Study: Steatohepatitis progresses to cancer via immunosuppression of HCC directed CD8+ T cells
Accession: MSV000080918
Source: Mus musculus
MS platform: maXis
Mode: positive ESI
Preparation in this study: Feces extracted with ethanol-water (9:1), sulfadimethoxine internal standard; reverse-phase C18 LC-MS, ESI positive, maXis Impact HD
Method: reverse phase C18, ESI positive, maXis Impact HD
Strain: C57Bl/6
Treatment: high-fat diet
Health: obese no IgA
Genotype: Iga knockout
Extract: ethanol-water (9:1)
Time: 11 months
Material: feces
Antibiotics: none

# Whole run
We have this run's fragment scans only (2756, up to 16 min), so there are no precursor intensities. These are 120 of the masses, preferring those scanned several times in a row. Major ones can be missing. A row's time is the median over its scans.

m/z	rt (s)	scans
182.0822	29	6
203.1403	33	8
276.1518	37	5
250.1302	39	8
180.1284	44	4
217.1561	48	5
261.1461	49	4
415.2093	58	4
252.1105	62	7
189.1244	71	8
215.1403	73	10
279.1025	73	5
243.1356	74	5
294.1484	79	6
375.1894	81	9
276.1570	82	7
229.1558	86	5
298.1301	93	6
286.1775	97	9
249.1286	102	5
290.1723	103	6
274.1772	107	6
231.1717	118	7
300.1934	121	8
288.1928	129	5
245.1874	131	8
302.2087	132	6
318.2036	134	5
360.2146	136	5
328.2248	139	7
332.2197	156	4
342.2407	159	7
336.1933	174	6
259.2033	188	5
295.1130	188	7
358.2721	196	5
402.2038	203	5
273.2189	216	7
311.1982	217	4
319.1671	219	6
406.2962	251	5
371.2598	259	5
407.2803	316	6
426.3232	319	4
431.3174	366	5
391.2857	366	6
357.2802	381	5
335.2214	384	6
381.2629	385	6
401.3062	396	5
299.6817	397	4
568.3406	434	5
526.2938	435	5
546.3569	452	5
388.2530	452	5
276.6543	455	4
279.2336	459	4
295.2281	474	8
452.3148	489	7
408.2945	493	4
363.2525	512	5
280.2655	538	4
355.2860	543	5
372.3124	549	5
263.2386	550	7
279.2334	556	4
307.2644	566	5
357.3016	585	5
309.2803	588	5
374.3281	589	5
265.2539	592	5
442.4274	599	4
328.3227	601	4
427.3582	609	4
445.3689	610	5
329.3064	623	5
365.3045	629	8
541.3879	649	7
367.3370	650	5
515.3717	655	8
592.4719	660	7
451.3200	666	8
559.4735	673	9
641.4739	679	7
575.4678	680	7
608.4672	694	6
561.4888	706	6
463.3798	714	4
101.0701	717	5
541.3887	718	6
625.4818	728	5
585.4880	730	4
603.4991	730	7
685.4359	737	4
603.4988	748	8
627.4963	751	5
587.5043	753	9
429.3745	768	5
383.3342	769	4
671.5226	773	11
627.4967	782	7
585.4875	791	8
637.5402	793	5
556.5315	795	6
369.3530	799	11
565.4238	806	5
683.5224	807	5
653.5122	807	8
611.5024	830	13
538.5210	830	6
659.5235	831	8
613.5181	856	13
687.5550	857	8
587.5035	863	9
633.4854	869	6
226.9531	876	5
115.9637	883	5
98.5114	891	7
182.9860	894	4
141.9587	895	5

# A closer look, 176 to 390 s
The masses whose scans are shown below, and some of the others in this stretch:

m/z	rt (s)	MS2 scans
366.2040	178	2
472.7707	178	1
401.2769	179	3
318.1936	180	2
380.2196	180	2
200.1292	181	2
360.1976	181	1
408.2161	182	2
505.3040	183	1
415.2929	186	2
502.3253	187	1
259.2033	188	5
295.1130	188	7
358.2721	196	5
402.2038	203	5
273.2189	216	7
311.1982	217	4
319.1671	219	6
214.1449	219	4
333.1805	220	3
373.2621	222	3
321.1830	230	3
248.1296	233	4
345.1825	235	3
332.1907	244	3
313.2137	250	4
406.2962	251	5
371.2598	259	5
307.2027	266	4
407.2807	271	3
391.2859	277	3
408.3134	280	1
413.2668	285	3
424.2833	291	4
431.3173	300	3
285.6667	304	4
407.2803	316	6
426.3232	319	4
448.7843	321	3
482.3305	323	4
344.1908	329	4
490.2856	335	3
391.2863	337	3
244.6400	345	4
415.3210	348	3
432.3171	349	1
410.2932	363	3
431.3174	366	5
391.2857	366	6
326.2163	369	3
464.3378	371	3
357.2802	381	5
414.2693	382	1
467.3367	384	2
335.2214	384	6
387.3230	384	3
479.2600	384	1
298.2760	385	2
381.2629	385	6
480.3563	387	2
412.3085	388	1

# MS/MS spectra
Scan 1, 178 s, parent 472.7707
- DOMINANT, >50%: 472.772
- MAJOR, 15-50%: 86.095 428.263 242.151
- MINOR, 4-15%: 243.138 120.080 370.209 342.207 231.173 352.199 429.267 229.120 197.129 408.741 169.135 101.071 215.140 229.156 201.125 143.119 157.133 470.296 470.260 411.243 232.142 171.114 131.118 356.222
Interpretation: By mass alone: 143.119 C7H15N2O+, 131.118 C6H15N2O+, 120.080 C8H10N+, 101.071 C4H9N2O+. Commonly read as 120.080 (phenylalanine immonium), though other structures fit.

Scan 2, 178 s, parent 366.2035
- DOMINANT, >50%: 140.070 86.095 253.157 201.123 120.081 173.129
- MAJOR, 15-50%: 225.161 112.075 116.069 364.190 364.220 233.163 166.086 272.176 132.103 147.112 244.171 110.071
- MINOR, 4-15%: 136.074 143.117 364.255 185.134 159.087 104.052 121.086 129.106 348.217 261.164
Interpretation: C18H28N3O5+; most likely C18H27N3O5 as [M+H]+. No structure assigned. Estimated probability 0.94. Likely class: Polypeptides.
Peak formulas, by exact mass: 86.095 = C5H12N+ | 110.071 = C5H8N3+ | 112.075 = C6H10NO+ | 120.081 = C8H10N+ | 132.103 = C6H14NO2+ | 140.070 = C7H10NO2+ | 143.117 = C7H15N2O+ | 147.112 = C6H15N2O2+ | 166.086 = C9H12NO2+ | 173.129 = C8H17N2O2+ | 201.123 = C9H17N2O3+ | 225.161 = C12H21N2O2+ | 244.171 = C16H22NO+ | 253.157 = C16H19N3+• | 272.176 = C16H22N3O+ (loss of C2H6O4)
Possible structures for C18H27N3O5 [M+H]+ (probability): Ser-Leu-Phe, CC(C)CC(NC(=O)C(N)CO)C(=O)NC(Cc1ccccc1)C(=O)O: 8% | Ser-Ile-Phe, CCC(C)C(NC(=O)C(N)CO)C(=O)NC(Cc1ccccc1)C(=O)O: 5% | none of these: 87%

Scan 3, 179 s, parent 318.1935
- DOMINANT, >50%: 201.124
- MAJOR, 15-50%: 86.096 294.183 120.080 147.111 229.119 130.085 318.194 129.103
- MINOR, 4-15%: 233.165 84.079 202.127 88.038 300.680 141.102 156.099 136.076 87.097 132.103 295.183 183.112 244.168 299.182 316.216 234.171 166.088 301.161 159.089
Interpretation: By mass alone: 132.103 C6H14NO2+, 120.080 C8H10N+, 86.096 C5H12N+. Commonly read as 120.080 (phenylalanine immonium), 86.096 (leucine or isoleucine immonium), though other structures fit.

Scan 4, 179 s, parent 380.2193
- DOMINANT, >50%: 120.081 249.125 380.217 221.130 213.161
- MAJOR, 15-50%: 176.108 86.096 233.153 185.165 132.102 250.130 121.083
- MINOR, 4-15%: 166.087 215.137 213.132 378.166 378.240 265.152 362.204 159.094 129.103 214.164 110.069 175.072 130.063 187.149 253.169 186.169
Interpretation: Tentatively Phe-Leu-Thr, CC(C)CC(NC(=O)C(N)Cc1ccccc1)C(=O)NC(C(=O)O)C(C)O or a related isomer (C19H29N3O5, [M+H]+). Estimated probability 0.51.
Peak formulas, by exact mass: 86.096 = C5H12N+ | 120.081 = C8H10N+ | 129.103 = C6H13N2O+ | 132.102 = C6H14NO2+ | 175.072 = C6H11N2O4+ | 185.165 = C10H21N2O+ | 187.149 = C14H19+ | 221.130 = C12H17N2O2+ | 233.153 = C15H21O2+ | 249.125 = C16H15N3+• | 253.169 = C17H21N2+ | 380.217 = C19H30N3O5+ precursor

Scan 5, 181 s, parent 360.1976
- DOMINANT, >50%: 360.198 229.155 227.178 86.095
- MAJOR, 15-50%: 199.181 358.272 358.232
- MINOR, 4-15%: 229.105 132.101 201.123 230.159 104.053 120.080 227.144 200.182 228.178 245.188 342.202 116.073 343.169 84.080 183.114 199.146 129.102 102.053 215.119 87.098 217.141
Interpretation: C16H30N3O4S+; most likely C16H29N3O4S as [M+H]+. No structure assigned.

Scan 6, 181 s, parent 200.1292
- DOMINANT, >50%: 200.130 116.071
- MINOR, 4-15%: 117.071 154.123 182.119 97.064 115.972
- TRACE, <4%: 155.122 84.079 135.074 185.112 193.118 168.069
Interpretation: Precursor loses H2O to 182.119, CH2O2 to 154.123. Tentative formulas, best first: C10H18NO3+, score 0.86. Top candidate: [M+H]+ of C10H17NO3. Assuming C10H18NO3+: assigned ions: 154.123 C9H16NO+, 116.071 C5H10NO2+, 97.064 C6H9O+.

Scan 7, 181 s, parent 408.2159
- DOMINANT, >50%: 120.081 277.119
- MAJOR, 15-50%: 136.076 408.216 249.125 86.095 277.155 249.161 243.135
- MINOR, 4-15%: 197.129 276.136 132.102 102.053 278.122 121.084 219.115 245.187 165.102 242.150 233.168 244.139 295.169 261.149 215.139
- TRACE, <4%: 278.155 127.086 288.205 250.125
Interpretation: Tentatively Phe-Leu-Glu, CC(C)CC(NC(=O)C(N)Cc1ccccc1)C(=O)NC(CCC(=O)O)C(=O)O or a related isomer (C20H29N3O6, [M+H]+). Estimated probability 0.51.
Peak formulas, by exact mass: 86.095 = C5H12N+ | 120.081 = C8H10N+ | 132.102 = C6H14NO2+ | 136.076 = C8H10NO+ | 165.102 = C9H13N2O+ | 197.129 = C10H17N2O2+ | 215.139 = C10H19N2O3+ | 242.150 = C11H20N3O3+ | 243.135 = C11H19N2O4+ | 245.187 = C12H25N2O3+ | 249.125 = C13H17N2O3+ | 261.149 = C16H21O3+ | 277.119 = C14H17N2O4+ | 277.155 = C15H21N2O3+ | 408.216 = C20H30N3O6+ precursor

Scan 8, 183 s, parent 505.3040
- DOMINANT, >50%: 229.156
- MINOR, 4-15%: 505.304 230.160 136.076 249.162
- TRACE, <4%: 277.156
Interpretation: Tentatively CCC(C)C(NC(=O)C1CCCN1C(=O)C(NC(=O)C(N)Cc1ccc(O)cc1)C(C)CC)C(=O)O or a related isomer (C26H40N4O6, [M+H]+). Estimated probability 0.53. Likely class: Polypeptides.
Peak formulas, by exact mass: 136.076 = C8H10NO+ | 229.156 = C14H19N3+• | 249.162 = C19H21+ | 505.304 = C26H41N4O6+ precursor
Possible structures for C26H40N4O6 [M+H]+ (probability): CCC(C)C(NC(=O)C1CCCN1C(=O)C(NC(=O)C(N)Cc1ccc(O)cc1)C(C)CC)C(=O)O: 38% | CCC(C)C(NC(=O)C1CCCN1C(=O)C(CC(C)C)NC(=O)C(N)Cc1ccc(O)cc1)C(=O)O (in silico): 3% | CCC(C)C(NC(=O)C(N)Cc1ccc(O)cc1)C(=O)N1CCCC1C(=O)NC(CC(C)C)C(=O)O (in silico): 3% | none of these: 56%

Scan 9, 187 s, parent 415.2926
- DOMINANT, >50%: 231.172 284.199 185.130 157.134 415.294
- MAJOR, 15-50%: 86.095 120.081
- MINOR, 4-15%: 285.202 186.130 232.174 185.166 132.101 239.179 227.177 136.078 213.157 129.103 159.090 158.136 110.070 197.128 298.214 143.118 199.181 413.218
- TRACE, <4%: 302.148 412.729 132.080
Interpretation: C20H39N4O5+; most likely C20H38N4O5 as [M+H]+. No structure assigned. This scan alone may not settle the call. Estimated probability 0.84.
Peak formulas, by exact mass: 120.081 = C8H10N+ | 129.103 = C6H13N2O+ | 132.101 = C6H14NO2+ | 143.118 = C7H15N2O+ | 157.134 = C8H17N2O+ | 185.130 = C9H17N2O2+ | 197.128 = C10H17N2O2+ | 199.181 = C11H23N2O+ | 239.179 = C18H23+ | 298.214 = C15H28N3O3+ | 415.294 = C20H39N4O5+ precursor

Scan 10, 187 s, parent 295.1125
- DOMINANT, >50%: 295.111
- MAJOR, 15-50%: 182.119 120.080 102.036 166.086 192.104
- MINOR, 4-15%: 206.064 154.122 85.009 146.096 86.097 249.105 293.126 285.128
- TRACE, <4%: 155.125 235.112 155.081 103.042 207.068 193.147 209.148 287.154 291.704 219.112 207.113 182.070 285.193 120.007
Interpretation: C14H19N2O3S+; most likely C14H18N2O3S as [M+H]+. No structure assigned. Estimated probability 0.86. Likely class: Carboxylic acids and derivatives.
Peak formulas, by exact mass: 86.097 = C5H12N+ | 102.036 = C4H8NS+ | 120.080 = C8H10N+ | 146.096 = C10H12N+ | 154.122 = C9H16NO+ | 155.081 = C7H11N2O2+ | 166.086 = C9H12NO2+ | 182.119 = C10H16NO2+ | 206.064 = C11H12NOS+ (loss of C3H7NO2) | 207.113 = C11H15N2O2+ (loss of C3H4OS) | 219.112 = C12H15N2O2+ (loss of C2H4OS) | 249.105 = C13H17N2OS+ (loss of CH2O2) | 295.111 = C14H19N2O3S+ precursor
Possible structures for C14H18N2O3S [M+H]+ (probability): CC1NC(C(=O)NC(Cc2ccccc2)C(=O)O)CS1: 47% | none of these: 53%

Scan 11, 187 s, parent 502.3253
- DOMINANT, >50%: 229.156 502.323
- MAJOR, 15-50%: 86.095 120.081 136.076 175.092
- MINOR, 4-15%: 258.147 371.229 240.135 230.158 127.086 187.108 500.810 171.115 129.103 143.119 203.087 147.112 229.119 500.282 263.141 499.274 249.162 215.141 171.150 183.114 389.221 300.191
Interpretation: Tentative composition C23H44N5O7+. This scan alone may not settle the call. Estimated probability 0.73.
Peak formulas, by exact mass: 120.081 = C8H10N+ | 127.086 = C6H11N2O+ | 136.076 = C8H10NO+ | 143.119 = C7H15N2O+ | 187.108 = C8H15N2O3+ | 229.119 = C10H17N2O4+ | 229.156 = C14H19N3+• | 300.191 = C14H26N3O4+ | 371.229 = C17H31N4O5+ | 502.323 = C23H44N5O7+ precursor

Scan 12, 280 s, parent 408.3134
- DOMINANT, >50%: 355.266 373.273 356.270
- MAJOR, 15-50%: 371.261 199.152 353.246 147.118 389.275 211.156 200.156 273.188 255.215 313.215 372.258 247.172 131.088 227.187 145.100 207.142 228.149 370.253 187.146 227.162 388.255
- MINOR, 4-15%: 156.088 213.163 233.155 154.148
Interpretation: Tentative composition C24H42NO4+.

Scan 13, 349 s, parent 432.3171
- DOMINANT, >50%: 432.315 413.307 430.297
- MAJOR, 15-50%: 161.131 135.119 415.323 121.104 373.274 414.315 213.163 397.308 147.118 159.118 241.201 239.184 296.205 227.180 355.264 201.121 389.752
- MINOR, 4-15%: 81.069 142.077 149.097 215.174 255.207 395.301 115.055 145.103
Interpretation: By mass alone: 147.118 C11H15+, 115.055 C9H7+.

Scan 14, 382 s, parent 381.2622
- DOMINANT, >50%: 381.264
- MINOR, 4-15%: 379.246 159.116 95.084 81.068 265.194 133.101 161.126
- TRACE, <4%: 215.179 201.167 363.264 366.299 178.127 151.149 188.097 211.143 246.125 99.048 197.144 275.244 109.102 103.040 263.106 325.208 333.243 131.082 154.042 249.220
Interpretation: Precursor loses C5H8O4 to 249.220. By mass alone: 151.149 C11H19+, 133.101 C10H13+.

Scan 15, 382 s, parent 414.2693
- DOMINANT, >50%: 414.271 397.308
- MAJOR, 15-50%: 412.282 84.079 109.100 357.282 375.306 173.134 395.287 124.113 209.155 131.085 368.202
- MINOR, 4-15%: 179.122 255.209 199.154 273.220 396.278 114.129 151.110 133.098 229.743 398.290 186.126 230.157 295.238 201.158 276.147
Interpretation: By mass alone: 131.085 C10H11+, 124.113 C8H14N+.

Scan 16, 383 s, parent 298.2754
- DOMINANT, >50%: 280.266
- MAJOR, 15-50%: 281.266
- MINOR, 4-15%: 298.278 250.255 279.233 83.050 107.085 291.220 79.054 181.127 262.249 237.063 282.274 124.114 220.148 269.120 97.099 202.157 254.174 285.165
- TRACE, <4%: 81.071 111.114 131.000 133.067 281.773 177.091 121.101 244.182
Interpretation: The ion is C18H36NO2+. This scan alone may not settle the call.

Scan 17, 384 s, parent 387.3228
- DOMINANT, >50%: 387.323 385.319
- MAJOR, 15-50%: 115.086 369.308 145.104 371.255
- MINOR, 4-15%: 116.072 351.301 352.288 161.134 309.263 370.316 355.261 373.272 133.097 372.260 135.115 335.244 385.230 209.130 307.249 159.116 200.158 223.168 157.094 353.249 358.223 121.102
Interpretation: C21H43N2O4+; most likely C21H42N2O4 as [M+H]+. No structure assigned.

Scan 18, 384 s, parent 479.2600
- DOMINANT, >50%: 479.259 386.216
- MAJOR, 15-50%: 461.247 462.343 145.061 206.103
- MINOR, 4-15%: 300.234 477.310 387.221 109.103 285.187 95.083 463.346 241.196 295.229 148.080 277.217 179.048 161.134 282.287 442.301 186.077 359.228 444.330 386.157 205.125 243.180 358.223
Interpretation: Tentatively LTD4, CCCCCC=CCC=CC=CC=CC(SCC(N)C(=O)NCC(=O)O)C(O)CCCC(=O)O or a related isomer (C25H40N2O6S, [M+H-H2O]+). Estimated probability 0.56.
Peak formulas, by exact mass: 145.061 = C5H9N2O3+ | 205.125 = C10H21O2S+ | 206.103 = C8H16NO5+ | 241.196 = C18H25+ | 277.217 = C18H29O2+ | 285.187 = C16H29O2S+ | 295.229 = C21H29N+• | 300.234 = C20H30NO+ | 358.223 = C21H30N2O3+• | 359.228 = C22H33NOS+• | 386.157 = C22H26O4S+• | 386.216 = C23H32NO2S+ (loss of C2H7NO3) | 461.247 = C25H37N2O4S+ (loss of H2O) | 479.259 = C25H39N2O5S+ precursor

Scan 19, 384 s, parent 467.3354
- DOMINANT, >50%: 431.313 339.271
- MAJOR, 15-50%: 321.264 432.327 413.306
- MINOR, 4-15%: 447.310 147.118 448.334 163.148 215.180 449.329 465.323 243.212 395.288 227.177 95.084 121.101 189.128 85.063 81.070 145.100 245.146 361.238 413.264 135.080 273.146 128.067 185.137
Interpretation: Tentative composition C27H47O6+. Estimated probability 0.53.
Peak formulas, by exact mass: 81.070 = C6H9+ | 121.101 = C9H13+ | 135.080 = C9H11O+ | 163.148 = C12H19+ | 189.128 = C13H17O+ | 215.180 = C16H23+ | 243.212 = C18H27+ | 321.264 = C17H37O5+ | 413.306 = C27H41O3+ (loss of 3 H2O) | 431.313 = C27H43O4+ (loss of 2 H2O) | 449.329 = C27H45O5+ (loss of H2O)

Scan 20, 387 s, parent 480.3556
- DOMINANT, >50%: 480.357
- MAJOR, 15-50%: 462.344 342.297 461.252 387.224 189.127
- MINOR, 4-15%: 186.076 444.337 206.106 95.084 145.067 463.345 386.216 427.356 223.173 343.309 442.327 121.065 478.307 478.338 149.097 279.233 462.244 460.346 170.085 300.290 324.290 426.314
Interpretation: Precursor loses H2O to 462.344, HF to 460.346, C6H12O6 to 300.290. By mass alone: 149.097 C10H13O+.

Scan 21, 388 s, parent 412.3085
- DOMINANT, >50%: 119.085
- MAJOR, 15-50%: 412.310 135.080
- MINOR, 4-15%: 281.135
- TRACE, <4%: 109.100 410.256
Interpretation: Tentative composition C23H42NO5+. This scan alone may not settle the call. Estimated probability 0.81.
Peak formulas, by exact mass: 119.085 = C9H11+ | 135.080 = C9H11O+ | 412.310 = C23H42NO5+ precursor

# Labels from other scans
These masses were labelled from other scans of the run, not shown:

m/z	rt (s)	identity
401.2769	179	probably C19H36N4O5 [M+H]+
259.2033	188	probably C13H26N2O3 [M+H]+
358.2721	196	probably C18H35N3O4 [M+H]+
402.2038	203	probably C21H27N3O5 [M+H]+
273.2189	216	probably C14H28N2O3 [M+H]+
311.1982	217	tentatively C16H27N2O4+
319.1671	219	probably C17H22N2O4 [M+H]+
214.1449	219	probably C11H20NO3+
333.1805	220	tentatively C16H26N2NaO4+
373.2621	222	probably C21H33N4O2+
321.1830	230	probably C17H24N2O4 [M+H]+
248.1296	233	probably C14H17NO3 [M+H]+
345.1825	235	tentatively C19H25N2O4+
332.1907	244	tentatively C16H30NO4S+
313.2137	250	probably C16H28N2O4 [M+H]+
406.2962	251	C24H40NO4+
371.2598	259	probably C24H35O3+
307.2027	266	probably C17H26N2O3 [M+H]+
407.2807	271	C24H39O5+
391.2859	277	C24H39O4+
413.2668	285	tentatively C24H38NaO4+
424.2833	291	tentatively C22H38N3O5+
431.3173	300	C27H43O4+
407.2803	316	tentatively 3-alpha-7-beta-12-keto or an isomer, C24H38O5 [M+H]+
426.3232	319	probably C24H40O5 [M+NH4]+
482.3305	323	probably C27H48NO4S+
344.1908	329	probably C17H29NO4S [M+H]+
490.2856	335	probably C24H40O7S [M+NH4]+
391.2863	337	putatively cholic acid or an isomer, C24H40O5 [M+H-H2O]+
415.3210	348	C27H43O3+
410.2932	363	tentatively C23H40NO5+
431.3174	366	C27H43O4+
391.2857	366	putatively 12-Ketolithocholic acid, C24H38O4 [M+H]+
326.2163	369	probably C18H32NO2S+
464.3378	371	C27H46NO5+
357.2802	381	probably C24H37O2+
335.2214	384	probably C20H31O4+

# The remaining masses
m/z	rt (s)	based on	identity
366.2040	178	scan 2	probably C18H27N3O5 [M+H]+
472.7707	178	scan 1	no label
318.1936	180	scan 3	no label
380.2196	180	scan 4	tentatively Phe-Leu-Thr or an isomer, C19H29N3O5 [M+H]+
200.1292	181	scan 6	no label
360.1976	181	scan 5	probably C16H29N3O4S [M+H]+
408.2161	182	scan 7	tentatively Phe-Leu-Glu or an isomer, C20H29N3O6 [M+H]+
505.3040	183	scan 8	tentatively CCC(C)C(NC(=O)C1CCCN1C(=O)C(NC(=O)C(N)Cc1ccc(O)cc1)C(C)CC)C(=O)O or an isomer, C26H40N4O6 [M+H]+
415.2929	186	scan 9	probably C20H38N4O5 [M+H]+
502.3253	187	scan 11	tentatively C23H44N5O7+
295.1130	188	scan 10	probably C14H18N2O3S [M+H]+
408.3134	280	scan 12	tentatively C24H42NO4+
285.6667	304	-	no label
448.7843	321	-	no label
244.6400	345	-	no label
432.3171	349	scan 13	no label
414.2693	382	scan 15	no label
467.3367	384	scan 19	tentatively C27H47O6+
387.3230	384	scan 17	probably C21H42N2O4 [M+H]+
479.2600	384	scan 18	tentatively LTD4 or an isomer, C25H40N2O6S [M+H-H2O]+
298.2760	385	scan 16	probably C18H36NO2+
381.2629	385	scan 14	no label
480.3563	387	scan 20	no label
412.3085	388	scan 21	tentatively C23H42NO5+